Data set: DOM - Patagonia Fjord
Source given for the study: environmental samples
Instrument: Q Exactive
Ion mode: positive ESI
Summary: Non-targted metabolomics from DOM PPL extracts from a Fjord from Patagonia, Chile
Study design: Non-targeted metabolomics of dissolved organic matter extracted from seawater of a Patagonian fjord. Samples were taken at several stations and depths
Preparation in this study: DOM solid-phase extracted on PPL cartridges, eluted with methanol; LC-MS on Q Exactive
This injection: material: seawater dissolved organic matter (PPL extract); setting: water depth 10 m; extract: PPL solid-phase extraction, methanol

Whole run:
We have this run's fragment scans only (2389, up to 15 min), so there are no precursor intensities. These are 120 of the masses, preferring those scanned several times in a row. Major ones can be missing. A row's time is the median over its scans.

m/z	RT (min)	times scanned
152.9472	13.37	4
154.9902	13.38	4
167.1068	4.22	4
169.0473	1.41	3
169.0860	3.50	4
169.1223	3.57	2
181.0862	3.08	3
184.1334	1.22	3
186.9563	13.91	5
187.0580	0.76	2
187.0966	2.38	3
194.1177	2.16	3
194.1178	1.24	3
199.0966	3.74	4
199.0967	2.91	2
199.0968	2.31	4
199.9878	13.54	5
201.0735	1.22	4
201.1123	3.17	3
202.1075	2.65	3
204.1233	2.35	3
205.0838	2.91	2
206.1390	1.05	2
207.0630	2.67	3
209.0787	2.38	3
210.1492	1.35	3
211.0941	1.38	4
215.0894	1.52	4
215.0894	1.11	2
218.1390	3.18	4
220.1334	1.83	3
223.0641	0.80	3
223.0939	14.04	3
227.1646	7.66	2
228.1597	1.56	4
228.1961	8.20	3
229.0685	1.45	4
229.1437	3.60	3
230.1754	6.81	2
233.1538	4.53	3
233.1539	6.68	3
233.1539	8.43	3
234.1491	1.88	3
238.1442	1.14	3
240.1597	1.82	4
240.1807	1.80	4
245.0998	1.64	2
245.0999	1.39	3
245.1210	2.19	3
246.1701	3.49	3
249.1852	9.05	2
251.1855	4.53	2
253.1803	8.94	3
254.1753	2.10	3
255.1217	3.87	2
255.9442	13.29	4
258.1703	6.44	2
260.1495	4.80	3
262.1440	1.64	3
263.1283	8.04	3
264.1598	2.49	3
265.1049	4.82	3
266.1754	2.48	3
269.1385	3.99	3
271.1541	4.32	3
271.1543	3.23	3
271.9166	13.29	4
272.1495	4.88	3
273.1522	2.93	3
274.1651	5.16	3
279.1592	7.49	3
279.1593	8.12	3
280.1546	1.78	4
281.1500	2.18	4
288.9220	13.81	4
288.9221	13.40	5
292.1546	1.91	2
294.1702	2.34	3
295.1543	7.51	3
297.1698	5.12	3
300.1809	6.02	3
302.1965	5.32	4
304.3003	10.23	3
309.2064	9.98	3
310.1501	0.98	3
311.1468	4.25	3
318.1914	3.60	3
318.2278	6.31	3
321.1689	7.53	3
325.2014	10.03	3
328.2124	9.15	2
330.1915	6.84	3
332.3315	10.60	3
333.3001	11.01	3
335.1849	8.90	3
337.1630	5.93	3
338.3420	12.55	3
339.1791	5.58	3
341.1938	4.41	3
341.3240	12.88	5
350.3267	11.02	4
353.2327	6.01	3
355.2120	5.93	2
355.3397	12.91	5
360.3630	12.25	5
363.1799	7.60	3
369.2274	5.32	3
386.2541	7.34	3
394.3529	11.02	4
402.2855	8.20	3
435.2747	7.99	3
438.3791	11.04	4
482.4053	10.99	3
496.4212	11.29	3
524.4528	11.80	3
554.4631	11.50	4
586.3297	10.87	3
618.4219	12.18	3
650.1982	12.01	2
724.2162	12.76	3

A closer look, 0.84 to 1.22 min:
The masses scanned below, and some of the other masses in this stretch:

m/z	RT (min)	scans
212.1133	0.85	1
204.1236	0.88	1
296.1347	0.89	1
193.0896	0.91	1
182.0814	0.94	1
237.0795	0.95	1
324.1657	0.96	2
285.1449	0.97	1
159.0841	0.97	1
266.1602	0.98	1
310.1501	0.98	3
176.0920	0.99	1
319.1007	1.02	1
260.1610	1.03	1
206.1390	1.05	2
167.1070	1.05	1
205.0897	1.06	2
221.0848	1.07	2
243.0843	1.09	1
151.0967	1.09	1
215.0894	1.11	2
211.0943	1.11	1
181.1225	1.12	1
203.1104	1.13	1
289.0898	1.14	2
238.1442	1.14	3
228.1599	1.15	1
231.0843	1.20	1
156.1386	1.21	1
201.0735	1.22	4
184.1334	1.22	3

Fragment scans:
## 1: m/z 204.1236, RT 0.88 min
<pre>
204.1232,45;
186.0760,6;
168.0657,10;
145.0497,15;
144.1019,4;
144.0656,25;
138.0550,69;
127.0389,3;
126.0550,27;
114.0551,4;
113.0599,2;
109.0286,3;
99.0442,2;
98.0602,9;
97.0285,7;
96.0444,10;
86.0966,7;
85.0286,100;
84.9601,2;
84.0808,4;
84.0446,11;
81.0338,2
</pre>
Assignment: [M]+ of C9H18NO4; a weak lead is Acetylcarnitine, CC(=O)OC(CC(=O)O)C[N+](C)(C)C or something close to it.
Peak formulas, by exact mass: 84.0446 = C4H6NO+; 85.0286 = C4H5O2+; 86.0966 = C5H12N+; 96.0444 = C5H6NO+; 97.0285 = C5H5O2+; 98.0602 = C5H8NO+; 114.0551 = C5H8NO2+; 126.0550 = C6H8NO2+; 138.0550 = C7H8NO2+; 144.0656 = C6H10NO3+; 144.1019 = C7H14NO2+; 145.0497 = C6H9O4+; 204.1232 = precursor

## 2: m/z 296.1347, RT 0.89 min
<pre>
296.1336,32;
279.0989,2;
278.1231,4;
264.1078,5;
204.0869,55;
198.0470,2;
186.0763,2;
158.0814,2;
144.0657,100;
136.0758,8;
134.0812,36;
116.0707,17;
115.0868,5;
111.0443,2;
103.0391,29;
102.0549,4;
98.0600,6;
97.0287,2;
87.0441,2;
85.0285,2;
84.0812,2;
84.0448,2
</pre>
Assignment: Ion formula C11H22NO8+; adduct and structure open.
Peak formulas, by exact mass: 98.0600 = C5H8NO+; 103.0391 = C4H7O3+; 116.0707 = C5H10NO2+; 134.0812 = C5H12NO3+; 136.0758 = C8H10NO+; 144.0657 = C6H10NO3+; 204.0869 = C8H14NO5+; 264.1078 = C10H18NO7+; 278.1231 = C11H20NO7+; 296.1336 = precursor

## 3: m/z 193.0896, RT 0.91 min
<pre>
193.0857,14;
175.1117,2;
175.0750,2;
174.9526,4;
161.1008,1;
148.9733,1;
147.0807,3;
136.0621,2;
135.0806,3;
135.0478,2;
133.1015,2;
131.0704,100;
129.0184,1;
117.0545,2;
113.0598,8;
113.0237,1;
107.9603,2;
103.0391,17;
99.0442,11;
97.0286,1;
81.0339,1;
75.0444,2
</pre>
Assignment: C8H17O3S+; most likely C8H17O3S as [M]+. No structure assigned.
Peak formulas, by exact mass: 99.0442 = C5H7O2+; 103.0391 = C4H7O3+; 113.0598 = C6H9O2+; 131.0704 = C6H11O3+
Structure candidates for C8H17O3S [M]+, most likely first: COC(=O)CC(O)CC[S+](C)C (in silico) 0.14; other 0.86

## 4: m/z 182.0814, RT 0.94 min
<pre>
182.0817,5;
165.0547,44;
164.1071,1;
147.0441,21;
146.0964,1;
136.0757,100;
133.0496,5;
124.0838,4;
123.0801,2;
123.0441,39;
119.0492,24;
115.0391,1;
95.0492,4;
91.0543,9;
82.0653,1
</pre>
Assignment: Neutral formula C9H11NO3 ([M+H]+); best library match Tyrosine, SMILES NC(Cc1ccc(O)cc1)C(=O)O. Class: Organic acids and derivatives / Carboxylic acids and derivatives.
Peak formulas, by exact mass: 91.0543 = C7H7+; 95.0492 = C6H7O+; 119.0492 = C8H7O+; 123.0441 = C7H7O2+; 136.0757 = C8H10NO+; 147.0441 = C9H7O2+; 165.0547 = C9H9O3+; 182.0817 = precursor

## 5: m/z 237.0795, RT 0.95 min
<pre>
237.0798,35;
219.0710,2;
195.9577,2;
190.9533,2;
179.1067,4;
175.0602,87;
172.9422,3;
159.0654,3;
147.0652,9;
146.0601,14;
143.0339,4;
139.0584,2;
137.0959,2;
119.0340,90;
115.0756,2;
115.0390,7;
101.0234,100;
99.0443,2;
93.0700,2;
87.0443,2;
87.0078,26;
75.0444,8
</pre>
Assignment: Formula C9H16O5S ([M+H]+), rings plus double bonds: 2. No structure assigned.
Peak formulas, by exact mass: 75.0444 = C3H7O2+; 87.0078 = C3H3O3+; 101.0234 = C4H5O3+; 115.0390 = C5H7O3+; 119.0340 = C4H7O4+; 147.0652 = C6H11O4+; 175.0602 = C7H11O5+; 237.0798 = precursor

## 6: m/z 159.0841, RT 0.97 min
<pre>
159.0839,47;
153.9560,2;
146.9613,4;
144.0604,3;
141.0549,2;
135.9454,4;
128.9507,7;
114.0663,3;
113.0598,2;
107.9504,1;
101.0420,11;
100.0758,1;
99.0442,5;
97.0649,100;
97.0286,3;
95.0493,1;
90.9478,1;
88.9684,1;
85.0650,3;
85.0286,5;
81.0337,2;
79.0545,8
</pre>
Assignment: Ion formula C8H15OS+; adduct and structure open.
Peak formulas, by exact mass: 79.0545 = C6H7+; 97.0649 = C6H9O+; 101.0420 = C5H9S+; 159.0839 = precursor
Structure candidates for C8H15OS [M]+, most likely first: dimethyl-[(E)-2-methyl-4-oxopent-2-enyl]sulfanium, CC(=O)C=C(C)C[S+](C)C 0.23; CC(=O)C=CCC[S+](C)C (in silico) 0.05; other 0.72

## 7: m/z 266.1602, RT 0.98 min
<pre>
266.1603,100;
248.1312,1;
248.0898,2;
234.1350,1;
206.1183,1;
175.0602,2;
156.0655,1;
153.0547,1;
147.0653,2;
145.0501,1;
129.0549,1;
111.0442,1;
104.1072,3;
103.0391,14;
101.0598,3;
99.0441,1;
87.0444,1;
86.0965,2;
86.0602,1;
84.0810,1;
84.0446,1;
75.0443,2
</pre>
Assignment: Ion formula probably C11H24NO6+. This spectrum alone may not be enough to confirm it.
Peak formulas, by exact mass: 75.0443 = C3H7O2+; 87.0444 = C4H7O2+; 99.0441 = C5H7O2+; 101.0598 = C5H9O2+; 103.0391 = C4H7O3+; 111.0442 = C6H7O2+; 129.0549 = C6H9O3+; 145.0501 = C6H9O4+; 147.0653 = C6H11O4+; 153.0547 = C8H9O3+; 266.1603 = precursor

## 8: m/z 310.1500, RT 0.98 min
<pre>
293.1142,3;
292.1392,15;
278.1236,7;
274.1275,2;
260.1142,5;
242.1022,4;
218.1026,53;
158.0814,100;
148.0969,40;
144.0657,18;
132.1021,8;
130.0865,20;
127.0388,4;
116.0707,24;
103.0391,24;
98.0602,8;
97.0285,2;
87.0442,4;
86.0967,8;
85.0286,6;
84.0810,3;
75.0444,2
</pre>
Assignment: Ion formula C12H24NO8+; adduct and structure open.
Peak formulas, by exact mass: 85.0286 = C4H5O2+; 86.0967 = C5H12N+; 87.0442 = C4H7O2+; 98.0602 = C5H8NO+; 103.0391 = C4H7O3+; 116.0707 = C5H10NO2+; 130.0865 = C6H12NO2+; 132.1021 = C6H14NO2+; 144.0657 = C6H10NO3+; 148.0969 = C6H14NO3+; 158.0814 = C7H12NO3+; 218.1026 = C9H16NO5+; 242.1022 = C11H16NO5+; 278.1236 = C11H20NO7+; 292.1392 = C12H22NO7+

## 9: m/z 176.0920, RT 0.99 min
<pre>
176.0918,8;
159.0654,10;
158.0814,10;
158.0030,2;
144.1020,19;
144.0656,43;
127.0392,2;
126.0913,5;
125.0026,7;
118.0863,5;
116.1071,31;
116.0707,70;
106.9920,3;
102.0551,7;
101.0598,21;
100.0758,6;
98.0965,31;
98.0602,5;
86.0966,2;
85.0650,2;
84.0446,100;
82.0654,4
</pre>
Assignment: Tentatively dimethyl 2-aminopentanedioate, COC(=O)CCC(N)C(=O)OC (C7H13NO4, [M+H]+). Likely class: Carboxylic acids and derivatives.
Peak formulas, by exact mass: 84.0446 = C4H6NO+; 98.0602 = C5H8NO+; 98.0965 = C6H12N+; 100.0758 = C5H10NO+; 101.0598 = C5H9O2+; 102.0551 = C4H8NO2+; 116.0707 = C5H10NO2+; 118.0863 = C5H12NO2+; 144.0656 = C6H10NO3+; 158.0814 = C7H12NO3+; 159.0654 = C7H11O4+; 176.0918 = precursor
Structure candidates for C7H13NO4 [M+H]+, most likely first: dimethyl 2-aminopentanedioate, COC(=O)CCC(N)C(=O)OC 0.66; other 0.34

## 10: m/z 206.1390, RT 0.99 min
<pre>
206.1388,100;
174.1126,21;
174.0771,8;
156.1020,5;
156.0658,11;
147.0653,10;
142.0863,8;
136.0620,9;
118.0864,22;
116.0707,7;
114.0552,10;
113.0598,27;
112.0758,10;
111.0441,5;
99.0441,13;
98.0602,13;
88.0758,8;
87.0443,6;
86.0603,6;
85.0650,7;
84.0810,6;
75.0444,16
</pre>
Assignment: Ion formula C9H20NO4+; adduct and structure open.
Peak formulas, by exact mass: 75.0444 = C3H7O2+; 84.0810 = C5H10N+; 85.0650 = C5H9O+; 86.0603 = C4H8NO+; 87.0443 = C4H7O2+; 88.0758 = C4H10NO+; 98.0602 = C5H8NO+; 99.0441 = C5H7O2+; 111.0441 = C6H7O2+; 112.0758 = C6H10NO+; 113.0598 = C6H9O2+; 116.0707 = C5H10NO2+; 118.0864 = C5H12NO2+; 142.0863 = C7H12NO2+; 147.0653 = C6H11O4+; 156.1020 = C8H14NO2+; 174.1126 = C8H16NO3+; 206.1388 = precursor

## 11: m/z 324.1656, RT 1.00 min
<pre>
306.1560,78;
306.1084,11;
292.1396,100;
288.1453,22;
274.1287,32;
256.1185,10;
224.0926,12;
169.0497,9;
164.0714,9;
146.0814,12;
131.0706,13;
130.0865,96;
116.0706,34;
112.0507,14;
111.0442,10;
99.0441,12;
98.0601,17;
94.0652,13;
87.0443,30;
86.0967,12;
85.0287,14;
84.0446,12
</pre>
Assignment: C13H26NO8+; most likely C13H25NO8 as [M+H]+. No structure assigned. Likely class: Organooxygen compounds.
Peak formulas, by exact mass: 84.0446 = C4H6NO+; 85.0287 = C4H5O2+; 86.0967 = C5H12N+; 87.0443 = C4H7O2+; 94.0652 = C6H8N+; 98.0601 = C5H8NO+; 99.0441 = C5H7O2+; 111.0442 = C6H7O2+; 116.0706 = C5H10NO2+; 130.0865 = C6H12NO2+; 131.0706 = C6H11O3+; 146.0814 = C6H12NO3+; 164.0714 = C9H10NO2+; 169.0497 = C8H9O4+; 224.0926 = C11H14NO4+; 256.1185 = C12H18NO5+; 274.1287 = C12H20NO6+; 288.1453 = C13H22NO6+; 292.1396 = C12H22NO7+

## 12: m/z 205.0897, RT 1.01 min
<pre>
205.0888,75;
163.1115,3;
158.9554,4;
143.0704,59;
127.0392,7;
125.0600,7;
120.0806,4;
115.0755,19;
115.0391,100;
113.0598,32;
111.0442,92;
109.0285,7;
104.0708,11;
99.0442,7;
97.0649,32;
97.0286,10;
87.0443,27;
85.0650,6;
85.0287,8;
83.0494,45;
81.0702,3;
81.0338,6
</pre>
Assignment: Ion formula probably C9H17O3S+.
Peak formulas, by exact mass: 81.0338 = C5H5O+; 83.0494 = C5H7O+; 85.0287 = C4H5O2+; 85.0650 = C5H9O+; 87.0443 = C4H7O2+; 97.0286 = C5H5O2+; 97.0649 = C6H9O+; 99.0442 = C5H7O2+; 109.0285 = C6H5O2+; 111.0442 = C6H7O2+; 113.0598 = C6H9O2+; 115.0391 = C5H7O3+; 115.0755 = C6H11O2+; 125.0600 = C7H9O2+; 127.0392 = C6H7O3+; 143.0704 = C7H11O3+; 205.0888 = precursor
Structure candidates for C9H17O3S [M]+, most likely first: COC(=O)CCC(=O)CC[S+](C)C (in silico) 0.14; other 0.86

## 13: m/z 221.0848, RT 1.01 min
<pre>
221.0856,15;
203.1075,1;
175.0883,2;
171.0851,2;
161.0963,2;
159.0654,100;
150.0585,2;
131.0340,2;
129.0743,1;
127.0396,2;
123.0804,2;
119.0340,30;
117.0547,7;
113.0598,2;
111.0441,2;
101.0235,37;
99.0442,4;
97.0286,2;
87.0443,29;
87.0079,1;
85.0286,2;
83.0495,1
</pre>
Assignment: C9H17O4S+; most likely C9H17O4S as [M]+. No structure assigned.
Peak formulas, by exact mass: 87.0443 = C4H7O2+; 99.0442 = C5H7O2+; 101.0235 = C4H5O3+; 117.0547 = C5H9O3+; 119.0340 = C4H7O4+; 159.0654 = C7H11O4+; 221.0856 = precursor
Structure candidates for C9H17O4S [M]+, most likely first: COC(=O)CC(=O)OCCC[S+](C)C (in silico) 0.12; other 0.88

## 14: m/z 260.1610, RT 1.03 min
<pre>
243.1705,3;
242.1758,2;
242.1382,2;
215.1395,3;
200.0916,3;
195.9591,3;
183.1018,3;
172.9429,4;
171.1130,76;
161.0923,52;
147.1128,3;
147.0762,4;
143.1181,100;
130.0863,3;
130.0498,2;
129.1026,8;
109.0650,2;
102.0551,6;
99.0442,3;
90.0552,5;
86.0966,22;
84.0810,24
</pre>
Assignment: [M+H]+ of C11H21N3O4; a weak lead is Val-Ala-Ala, CC(NC(=O)C(C)NC(=O)C(N)C(C)C)C(=O)O or something close to it.
Peak formulas, by exact mass: 84.0810 = C5H10N+; 86.0966 = C5H12N+; 90.0552 = C3H8NO2+; 102.0551 = C4H8NO2+; 129.1026 = C6H13N2O+; 143.1181 = C7H15N2O+; 147.0762 = C5H11N2O3+; 161.0923 = C6H13N2O3+; 171.1130 = C8H15N2O2+

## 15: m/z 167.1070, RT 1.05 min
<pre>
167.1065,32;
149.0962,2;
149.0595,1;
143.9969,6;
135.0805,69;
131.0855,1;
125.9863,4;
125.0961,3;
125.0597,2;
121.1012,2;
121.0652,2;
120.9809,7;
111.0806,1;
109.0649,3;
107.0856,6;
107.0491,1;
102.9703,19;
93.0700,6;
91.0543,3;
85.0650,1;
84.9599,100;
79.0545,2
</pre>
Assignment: Ion formula C10H15O2+; adduct and structure open. Some main peaks are unassigned, so the spectrum may be mixed.

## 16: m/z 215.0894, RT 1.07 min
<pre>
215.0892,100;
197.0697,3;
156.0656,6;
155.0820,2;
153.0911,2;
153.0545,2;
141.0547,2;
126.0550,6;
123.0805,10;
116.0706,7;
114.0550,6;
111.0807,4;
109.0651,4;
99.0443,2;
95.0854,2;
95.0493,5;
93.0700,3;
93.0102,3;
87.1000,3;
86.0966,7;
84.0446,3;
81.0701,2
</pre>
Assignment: Low-mass fragments fit 156.0656 C7H10NO3+, 155.0820 C7H11N2O2+, 153.0545 C8H9O3+, 141.0547 C7H9O3+, 95.0854 C7H11+, 84.0446 C4H6NO+. Often a marker: 84.0446 (glutamate or glutamine fragment); isomers are possible.

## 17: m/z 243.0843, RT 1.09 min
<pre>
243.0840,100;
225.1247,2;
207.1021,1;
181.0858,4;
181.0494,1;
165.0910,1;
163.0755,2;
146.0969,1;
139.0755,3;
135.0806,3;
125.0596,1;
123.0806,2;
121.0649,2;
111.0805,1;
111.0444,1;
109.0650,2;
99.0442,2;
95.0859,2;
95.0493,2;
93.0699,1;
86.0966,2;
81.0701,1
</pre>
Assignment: Low-mass fragments fit 125.0596 C7H9O2+, 111.0805 C7H11O+, 99.0442 C5H7O2+, 93.0699 C7H9+, 81.0701 C6H9+.

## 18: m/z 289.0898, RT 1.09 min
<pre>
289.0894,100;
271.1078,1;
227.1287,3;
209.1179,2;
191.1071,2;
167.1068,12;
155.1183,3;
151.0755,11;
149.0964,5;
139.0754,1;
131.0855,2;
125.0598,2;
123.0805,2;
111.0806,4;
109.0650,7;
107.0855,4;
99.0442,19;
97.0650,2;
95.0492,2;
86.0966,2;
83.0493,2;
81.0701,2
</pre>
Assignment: Low-mass fragments fit 151.0755 C9H11O2+, 139.0754 C8H11O2+, 131.0855 C10H11+, 125.0598 C7H9O2+, 111.0806 C7H11O+, 109.0650 C7H9O+, 107.0855 C8H11+, 99.0442 C5H7O2+, 97.0650 C6H9O+, 95.0492 C6H7O+, 86.0966 C5H12N+, 83.0493 C5H7O+, 81.0701 C6H9+.

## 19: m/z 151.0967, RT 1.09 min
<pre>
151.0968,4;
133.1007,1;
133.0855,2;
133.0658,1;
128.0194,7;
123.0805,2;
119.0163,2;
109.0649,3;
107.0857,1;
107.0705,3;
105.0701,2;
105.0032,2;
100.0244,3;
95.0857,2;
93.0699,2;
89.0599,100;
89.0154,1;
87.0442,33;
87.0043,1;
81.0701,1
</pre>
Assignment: Likely Triethylene glycol, OCCOCCOCCO (C6H14O4, [M+H]+). Likely class: Organooxygen compounds.
Peak formulas, by exact mass: 87.0442 = C4H7O2+; 89.0599 = C4H9O2+; 151.0968 = precursor
Structure candidates for C6H14O4 [M+H]+, most likely first: Triethylene glycol, OCCOCCOCCO 0.78; other 0.22

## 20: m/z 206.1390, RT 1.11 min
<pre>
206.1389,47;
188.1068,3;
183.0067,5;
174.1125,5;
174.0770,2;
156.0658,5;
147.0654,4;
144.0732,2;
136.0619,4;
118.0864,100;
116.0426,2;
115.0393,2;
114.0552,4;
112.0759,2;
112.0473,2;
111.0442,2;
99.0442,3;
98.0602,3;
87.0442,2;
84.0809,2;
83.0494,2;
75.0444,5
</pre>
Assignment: C9H20NO4+; most likely C9H19NO4 as [M+H]+. No structure assigned.
Peak formulas, by exact mass: 75.0444 = C3H7O2+; 118.0864 = C5H12NO2+; 147.0654 = C6H11O4+; 174.1125 = C8H16NO3+; 206.1389 = precursor

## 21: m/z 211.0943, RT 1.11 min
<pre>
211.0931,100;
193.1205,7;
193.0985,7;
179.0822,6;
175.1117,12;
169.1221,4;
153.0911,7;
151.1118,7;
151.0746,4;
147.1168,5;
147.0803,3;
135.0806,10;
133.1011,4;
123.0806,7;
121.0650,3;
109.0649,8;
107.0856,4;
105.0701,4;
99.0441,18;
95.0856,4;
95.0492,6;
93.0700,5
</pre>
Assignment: Low-mass fragments fit 99.0441 C5H7O2+, 95.0856 C7H11+.

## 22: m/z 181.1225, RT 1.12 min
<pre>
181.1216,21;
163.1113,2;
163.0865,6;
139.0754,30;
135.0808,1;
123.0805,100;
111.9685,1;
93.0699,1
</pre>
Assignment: Ion formula C11H17O2+; adduct and structure open.
Peak formulas, by exact mass: 139.0754 = C8H11O2+; 181.1216 = precursor

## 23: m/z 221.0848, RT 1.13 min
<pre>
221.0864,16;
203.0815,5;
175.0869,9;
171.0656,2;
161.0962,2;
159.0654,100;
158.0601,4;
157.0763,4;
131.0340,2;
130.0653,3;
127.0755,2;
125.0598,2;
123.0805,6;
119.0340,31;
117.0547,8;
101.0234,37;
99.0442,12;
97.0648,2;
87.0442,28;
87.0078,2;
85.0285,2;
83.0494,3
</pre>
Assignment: C9H17O4S+; most likely C9H17O4S as [M]+. No structure assigned.
Peak formulas, by exact mass: 87.0442 = C4H7O2+; 99.0442 = C5H7O2+; 101.0234 = C4H5O3+; 117.0547 = C5H9O3+; 119.0340 = C4H7O4+; 159.0654 = C7H11O4+; 221.0864 = precursor
Structure candidates for C9H17O4S [M]+, most likely first: COC(=O)CC(=O)OCCC[S+](C)C (in silico) 0.12; other 0.88

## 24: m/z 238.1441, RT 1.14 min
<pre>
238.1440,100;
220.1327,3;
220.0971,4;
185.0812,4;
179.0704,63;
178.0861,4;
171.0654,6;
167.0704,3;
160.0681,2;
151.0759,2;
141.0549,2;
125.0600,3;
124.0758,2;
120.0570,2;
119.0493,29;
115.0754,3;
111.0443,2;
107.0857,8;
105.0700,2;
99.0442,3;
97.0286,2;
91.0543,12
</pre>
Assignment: Ion formula C13H20NO3+; adduct and structure open.
Peak formulas, by exact mass: 91.0543 = C7H7+; 99.0442 = C5H7O2+; 107.0857 = C8H11+; 115.0754 = C6H11O2+; 119.0493 = C8H7O+; 125.0600 = C7H9O2+; 167.0704 = C9H11O3+; 178.0861 = C10H12NO2+; 179.0704 = C10H11O3+; 220.1327 = C13H18NO2+; 238.1440 = precursor

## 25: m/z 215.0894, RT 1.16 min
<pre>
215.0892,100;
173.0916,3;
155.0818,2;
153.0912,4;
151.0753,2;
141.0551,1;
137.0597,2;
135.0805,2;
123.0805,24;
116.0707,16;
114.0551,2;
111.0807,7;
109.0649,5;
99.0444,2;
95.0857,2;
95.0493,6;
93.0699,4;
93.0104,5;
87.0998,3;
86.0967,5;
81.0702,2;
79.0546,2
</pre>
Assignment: Low-mass fragments fit 173.0916 C7H13N2O3+, 155.0818 C7H11N2O2+, 141.0551 C7H9O3+, 79.0546 C6H7+.

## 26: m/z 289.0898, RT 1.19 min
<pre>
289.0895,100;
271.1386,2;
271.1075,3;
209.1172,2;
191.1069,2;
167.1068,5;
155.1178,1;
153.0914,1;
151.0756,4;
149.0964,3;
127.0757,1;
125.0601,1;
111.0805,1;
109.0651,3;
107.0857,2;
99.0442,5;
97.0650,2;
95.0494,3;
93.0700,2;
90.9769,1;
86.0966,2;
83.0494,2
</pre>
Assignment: Low-mass fragments fit 151.0756 C9H11O2+, 127.0757 C7H11O2+, 125.0601 C7H9O2+, 111.0805 C7H11O+, 109.0651 C7H9O+, 107.0857 C8H11+, 99.0442 C5H7O2+, 97.0650 C6H9O+, 95.0494 C6H7O+, 93.0700 C7H9+, 86.0966 C5H12N+, 83.0494 C5H7O+. Often a marker: 86.0966 (leucine or isoleucine immonium); isomers are possible.

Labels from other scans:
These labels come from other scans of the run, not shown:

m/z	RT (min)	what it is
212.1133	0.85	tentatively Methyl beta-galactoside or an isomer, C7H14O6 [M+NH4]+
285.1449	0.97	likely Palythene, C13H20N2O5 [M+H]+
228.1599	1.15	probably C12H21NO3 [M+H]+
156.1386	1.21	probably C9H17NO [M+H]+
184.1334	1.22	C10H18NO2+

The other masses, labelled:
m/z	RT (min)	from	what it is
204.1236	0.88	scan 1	tentatively Acetylcarnitine or an isomer, C9H18NO4 [M]+
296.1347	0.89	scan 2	C11H22NO8+
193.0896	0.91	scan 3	probably C8H17O3S [M]+
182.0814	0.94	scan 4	putatively Tyrosine, C9H11NO3 [M+H]+
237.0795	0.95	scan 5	probably C9H16O5S [M+H]+
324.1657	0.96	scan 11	probably C13H25NO8 [M+H]+
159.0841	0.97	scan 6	C8H15OS+
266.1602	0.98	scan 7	tentatively C11H24NO6+
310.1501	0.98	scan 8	C12H24NO8+
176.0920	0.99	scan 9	tentatively dimethyl 2-aminopentanedioate, C7H13NO4 [M+H]+
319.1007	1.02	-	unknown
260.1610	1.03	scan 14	tentatively Val-Ala-Ala or an isomer, C11H21N3O4 [M+H]+
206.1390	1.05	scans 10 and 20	probably C9H19NO4 [M+H]+
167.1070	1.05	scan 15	probably C10H15O2+ (the spectrum may be mixed)
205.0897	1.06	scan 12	tentatively C9H17O3S+
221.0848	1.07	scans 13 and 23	probably C9H17O4S [M]+
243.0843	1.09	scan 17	unknown
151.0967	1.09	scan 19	likely Triethylene glycol, C6H14O4 [M+H]+, usually a lab contaminant
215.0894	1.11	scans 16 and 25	unknown
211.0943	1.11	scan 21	unknown
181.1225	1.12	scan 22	C11H17O2+
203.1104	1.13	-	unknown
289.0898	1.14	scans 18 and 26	unknown
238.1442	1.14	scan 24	C13H20NO3+
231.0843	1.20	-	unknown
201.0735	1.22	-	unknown